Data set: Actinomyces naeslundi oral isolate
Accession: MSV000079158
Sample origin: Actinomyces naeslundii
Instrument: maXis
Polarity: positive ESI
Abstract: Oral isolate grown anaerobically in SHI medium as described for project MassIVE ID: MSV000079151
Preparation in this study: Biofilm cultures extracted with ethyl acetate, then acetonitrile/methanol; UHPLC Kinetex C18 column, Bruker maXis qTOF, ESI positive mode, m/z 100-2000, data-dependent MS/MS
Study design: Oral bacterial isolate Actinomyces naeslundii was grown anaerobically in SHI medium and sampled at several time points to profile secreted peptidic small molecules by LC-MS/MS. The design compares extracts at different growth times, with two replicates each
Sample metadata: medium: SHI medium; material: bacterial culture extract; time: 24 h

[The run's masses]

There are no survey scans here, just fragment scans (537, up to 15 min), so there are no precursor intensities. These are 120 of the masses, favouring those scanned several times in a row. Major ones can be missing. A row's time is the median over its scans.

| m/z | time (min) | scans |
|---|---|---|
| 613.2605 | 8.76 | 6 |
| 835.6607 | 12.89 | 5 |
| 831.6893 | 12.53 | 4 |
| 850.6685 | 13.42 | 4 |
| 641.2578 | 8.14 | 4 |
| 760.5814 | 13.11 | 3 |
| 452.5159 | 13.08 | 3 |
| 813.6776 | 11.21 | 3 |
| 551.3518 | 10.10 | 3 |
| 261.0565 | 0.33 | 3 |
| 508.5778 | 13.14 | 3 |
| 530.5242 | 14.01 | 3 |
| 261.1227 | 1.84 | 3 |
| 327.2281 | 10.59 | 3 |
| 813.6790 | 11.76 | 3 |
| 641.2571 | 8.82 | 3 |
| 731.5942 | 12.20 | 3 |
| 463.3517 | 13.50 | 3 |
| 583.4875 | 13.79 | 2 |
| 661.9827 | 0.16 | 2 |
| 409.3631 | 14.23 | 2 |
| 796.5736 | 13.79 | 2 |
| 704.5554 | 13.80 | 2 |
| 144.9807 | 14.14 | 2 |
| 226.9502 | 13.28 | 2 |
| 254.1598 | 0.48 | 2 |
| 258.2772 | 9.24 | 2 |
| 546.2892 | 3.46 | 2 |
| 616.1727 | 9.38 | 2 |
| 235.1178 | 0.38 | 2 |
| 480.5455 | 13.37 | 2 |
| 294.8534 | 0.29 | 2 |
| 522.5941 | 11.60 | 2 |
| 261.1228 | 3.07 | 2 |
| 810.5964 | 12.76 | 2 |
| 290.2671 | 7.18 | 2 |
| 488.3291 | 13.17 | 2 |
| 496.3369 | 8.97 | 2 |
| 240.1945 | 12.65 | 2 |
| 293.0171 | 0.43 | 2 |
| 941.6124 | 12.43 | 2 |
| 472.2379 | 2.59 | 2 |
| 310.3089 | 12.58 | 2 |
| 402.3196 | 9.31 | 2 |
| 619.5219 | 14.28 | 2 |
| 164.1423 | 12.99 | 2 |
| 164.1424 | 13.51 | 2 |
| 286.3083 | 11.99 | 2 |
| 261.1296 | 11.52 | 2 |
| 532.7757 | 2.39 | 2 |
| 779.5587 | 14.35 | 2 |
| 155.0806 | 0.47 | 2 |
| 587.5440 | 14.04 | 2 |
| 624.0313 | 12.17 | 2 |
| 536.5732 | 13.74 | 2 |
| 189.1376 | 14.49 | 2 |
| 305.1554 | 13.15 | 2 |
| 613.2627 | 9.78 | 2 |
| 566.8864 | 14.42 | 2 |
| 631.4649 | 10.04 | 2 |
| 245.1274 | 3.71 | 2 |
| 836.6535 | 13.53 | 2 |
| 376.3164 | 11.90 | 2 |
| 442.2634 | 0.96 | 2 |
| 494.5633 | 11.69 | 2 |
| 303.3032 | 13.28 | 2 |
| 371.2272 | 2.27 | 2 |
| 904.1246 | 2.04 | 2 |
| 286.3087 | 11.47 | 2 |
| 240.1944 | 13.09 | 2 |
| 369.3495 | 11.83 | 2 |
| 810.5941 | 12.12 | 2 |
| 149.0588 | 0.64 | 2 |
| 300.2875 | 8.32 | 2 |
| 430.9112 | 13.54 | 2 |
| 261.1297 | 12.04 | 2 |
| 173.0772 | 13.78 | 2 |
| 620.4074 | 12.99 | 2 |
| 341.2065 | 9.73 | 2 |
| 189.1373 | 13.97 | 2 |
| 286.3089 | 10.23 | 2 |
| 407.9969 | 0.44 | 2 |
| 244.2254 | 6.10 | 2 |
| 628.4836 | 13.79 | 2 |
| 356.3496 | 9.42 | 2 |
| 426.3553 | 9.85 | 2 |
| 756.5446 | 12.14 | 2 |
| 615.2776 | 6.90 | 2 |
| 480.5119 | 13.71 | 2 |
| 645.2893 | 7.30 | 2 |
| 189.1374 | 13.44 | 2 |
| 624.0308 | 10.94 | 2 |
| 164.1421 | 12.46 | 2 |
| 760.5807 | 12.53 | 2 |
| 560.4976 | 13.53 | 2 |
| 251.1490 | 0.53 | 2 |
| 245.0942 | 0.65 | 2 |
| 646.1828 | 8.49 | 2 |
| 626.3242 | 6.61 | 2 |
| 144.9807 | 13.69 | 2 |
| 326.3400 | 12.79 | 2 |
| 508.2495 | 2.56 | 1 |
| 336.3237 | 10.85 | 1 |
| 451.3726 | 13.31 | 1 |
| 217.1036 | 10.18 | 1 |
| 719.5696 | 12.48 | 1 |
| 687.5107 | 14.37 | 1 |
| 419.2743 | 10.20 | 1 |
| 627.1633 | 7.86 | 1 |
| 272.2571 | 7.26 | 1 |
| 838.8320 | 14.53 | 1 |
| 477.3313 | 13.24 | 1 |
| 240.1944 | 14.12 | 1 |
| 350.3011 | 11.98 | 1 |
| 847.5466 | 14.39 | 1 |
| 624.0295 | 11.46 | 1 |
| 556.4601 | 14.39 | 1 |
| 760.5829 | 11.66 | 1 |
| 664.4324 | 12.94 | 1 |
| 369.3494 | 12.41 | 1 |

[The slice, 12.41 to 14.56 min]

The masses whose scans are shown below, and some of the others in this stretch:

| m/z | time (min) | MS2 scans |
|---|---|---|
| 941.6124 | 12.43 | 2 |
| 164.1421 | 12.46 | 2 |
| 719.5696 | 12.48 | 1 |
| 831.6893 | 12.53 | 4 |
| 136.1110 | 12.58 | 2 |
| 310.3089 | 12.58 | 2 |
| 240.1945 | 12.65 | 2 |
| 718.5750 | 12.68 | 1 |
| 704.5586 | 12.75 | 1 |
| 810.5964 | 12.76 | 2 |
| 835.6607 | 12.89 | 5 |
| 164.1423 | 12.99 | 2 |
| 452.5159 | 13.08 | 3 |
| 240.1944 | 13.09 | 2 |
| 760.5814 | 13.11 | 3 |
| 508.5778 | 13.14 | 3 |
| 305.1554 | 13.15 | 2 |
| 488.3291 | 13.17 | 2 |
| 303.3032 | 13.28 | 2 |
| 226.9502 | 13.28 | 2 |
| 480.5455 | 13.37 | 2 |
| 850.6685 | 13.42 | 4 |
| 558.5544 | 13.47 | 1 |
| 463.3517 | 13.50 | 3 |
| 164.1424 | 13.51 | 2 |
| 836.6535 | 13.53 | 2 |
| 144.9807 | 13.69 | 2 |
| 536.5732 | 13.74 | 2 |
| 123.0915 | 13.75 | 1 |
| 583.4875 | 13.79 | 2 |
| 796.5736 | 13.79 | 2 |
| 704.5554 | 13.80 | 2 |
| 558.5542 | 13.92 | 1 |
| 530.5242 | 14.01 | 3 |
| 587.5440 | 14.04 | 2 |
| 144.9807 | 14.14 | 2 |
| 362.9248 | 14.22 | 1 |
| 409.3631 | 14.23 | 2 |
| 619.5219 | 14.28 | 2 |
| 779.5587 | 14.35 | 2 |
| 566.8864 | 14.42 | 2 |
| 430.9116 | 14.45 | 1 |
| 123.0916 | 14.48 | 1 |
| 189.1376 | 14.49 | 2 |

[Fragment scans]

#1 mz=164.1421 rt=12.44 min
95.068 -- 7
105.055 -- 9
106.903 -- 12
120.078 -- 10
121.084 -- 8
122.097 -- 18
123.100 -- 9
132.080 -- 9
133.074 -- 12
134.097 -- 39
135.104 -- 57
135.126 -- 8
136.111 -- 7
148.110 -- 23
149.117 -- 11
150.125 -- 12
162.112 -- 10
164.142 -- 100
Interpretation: Ion C11H18N+, likely [M+H]+ of C11H17N; structure open.

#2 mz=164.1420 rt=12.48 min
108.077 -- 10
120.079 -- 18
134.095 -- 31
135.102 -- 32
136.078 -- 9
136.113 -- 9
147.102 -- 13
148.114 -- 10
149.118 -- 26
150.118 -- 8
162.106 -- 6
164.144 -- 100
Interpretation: Ion C11H18N+, likely [M+H]+ of C11H17N; structure open.

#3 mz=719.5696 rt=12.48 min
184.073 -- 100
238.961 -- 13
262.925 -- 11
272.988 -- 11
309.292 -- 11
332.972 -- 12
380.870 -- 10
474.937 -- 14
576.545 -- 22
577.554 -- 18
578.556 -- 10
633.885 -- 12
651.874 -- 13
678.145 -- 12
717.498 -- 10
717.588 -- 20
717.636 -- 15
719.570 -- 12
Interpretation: Best ion formula, uncertain: C39H80N2O7P+.

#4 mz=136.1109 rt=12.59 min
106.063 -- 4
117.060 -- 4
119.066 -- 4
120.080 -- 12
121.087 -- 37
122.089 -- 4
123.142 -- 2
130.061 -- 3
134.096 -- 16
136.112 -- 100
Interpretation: Composition C9H14N+; not identified further.

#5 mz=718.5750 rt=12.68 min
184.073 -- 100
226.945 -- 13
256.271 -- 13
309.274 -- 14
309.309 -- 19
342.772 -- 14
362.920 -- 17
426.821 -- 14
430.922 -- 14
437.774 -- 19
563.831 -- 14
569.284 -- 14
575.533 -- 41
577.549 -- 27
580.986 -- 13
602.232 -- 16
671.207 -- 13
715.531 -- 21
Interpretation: Best ion formula, uncertain: C40H81NO7P+. Much of the strong signal is not assigned to this ion.

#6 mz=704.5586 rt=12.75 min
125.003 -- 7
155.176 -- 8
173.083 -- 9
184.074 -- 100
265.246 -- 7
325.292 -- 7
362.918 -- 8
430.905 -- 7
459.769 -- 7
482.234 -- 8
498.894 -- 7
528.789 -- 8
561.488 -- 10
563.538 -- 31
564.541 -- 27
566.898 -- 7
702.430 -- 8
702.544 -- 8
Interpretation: Best ion formula, uncertain: C39H79NO7P+.

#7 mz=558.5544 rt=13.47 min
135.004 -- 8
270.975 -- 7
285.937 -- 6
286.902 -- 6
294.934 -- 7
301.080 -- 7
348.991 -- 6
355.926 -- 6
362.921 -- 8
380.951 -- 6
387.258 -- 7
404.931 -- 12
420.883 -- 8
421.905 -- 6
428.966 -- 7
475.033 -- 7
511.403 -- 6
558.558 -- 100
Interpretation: Reads as inorganic or metal-containing ion. Estimated probability 0.65.

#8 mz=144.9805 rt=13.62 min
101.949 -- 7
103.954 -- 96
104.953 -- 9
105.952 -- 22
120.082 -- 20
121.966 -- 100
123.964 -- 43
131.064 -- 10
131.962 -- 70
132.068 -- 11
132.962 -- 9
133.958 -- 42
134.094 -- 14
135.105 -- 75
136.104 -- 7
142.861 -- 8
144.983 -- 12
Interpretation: Reads as inorganic or metal-containing ion. Estimated probability 0.80.

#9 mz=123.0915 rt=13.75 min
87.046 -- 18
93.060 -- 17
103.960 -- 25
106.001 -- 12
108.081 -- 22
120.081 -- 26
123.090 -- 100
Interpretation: Best ion formula, uncertain: C7H11N2+. A better scan would help confirm this.

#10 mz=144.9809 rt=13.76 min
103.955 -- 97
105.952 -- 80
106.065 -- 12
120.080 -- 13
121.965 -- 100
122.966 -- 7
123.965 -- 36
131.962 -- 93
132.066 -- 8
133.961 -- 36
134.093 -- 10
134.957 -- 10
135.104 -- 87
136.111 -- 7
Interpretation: Reads as inorganic or metal-containing ion. Estimated probability 0.80.

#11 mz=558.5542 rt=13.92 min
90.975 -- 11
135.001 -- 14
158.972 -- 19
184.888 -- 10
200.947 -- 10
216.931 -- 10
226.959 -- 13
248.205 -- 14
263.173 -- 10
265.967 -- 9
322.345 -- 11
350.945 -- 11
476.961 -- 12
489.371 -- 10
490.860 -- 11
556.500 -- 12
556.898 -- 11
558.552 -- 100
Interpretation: Reads as inorganic or metal-containing ion. Estimated probability 0.65.

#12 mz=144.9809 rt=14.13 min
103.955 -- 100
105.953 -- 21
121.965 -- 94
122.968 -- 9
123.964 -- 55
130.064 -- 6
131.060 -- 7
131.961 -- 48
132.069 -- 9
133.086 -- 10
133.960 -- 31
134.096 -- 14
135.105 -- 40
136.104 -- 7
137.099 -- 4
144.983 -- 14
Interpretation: Reads as inorganic or metal-containing ion. Estimated probability 0.80.

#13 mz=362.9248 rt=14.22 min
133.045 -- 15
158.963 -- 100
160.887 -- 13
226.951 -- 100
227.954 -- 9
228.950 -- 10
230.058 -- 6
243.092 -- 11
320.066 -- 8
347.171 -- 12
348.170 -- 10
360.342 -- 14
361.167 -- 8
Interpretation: Reads as salt cluster ion. Estimated probability 0.80.

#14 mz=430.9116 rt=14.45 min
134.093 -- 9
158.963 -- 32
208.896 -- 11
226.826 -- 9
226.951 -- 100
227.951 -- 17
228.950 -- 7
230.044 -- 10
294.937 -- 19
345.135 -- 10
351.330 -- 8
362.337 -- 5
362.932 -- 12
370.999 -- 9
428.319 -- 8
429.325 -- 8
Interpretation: Reads as salt cluster ion. Estimated probability 0.65.

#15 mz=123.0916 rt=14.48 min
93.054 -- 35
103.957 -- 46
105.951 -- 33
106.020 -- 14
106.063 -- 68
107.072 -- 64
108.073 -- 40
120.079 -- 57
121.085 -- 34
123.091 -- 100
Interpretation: Ion C7H11N2+, likely [M+H]+ of C7H10N2; structure open.

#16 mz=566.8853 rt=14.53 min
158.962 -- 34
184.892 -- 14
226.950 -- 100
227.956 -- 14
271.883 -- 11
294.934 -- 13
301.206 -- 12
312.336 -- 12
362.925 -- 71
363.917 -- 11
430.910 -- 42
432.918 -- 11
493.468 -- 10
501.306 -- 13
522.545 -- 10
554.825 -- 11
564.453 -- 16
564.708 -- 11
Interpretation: Reads as salt cluster ion. Estimated probability 0.80.

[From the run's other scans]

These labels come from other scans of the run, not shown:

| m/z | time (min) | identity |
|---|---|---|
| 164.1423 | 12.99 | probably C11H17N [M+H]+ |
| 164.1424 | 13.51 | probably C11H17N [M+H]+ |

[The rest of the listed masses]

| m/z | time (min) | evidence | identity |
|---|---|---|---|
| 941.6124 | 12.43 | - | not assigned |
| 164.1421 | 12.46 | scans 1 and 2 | probably C11H17N [M+H]+ |
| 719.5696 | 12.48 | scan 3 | tentatively C39H80N2O7P+ |
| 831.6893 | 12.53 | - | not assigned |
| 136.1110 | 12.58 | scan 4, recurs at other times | probably C9H14N+ (perhaps background, or a peak's tail) |
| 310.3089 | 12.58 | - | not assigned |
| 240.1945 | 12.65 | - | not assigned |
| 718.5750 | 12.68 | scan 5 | tentatively C40H81NO7P+ (the spectrum may be mixed) |
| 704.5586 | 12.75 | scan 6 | tentatively C39H79NO7P+ |
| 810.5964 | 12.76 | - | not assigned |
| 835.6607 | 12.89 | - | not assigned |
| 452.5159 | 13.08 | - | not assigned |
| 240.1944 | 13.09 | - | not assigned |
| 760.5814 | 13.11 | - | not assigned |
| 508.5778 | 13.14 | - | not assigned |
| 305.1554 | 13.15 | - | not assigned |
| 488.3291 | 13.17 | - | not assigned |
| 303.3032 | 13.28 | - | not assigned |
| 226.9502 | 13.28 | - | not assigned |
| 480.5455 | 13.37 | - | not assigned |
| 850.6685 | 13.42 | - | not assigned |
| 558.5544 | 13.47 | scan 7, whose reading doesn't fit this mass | not assigned |
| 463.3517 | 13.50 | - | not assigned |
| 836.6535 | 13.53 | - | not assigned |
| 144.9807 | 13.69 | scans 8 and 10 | probably an inorganic or metal-containing ion |
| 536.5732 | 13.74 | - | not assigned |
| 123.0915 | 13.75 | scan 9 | tentatively C7H11N2+ |
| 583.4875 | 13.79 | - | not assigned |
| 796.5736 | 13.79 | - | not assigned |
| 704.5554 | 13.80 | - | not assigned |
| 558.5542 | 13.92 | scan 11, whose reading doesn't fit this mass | not assigned |
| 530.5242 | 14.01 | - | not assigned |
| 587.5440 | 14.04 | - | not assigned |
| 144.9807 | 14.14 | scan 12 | probably an inorganic or metal-containing ion |
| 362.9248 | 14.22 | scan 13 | probably a salt cluster ion |
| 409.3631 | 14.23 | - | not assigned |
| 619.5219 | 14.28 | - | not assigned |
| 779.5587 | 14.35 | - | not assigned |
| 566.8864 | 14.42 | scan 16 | probably a salt cluster ion |
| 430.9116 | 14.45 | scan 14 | probably a salt cluster ion |
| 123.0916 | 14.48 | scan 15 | probably C7H10N2 [M+H]+ |
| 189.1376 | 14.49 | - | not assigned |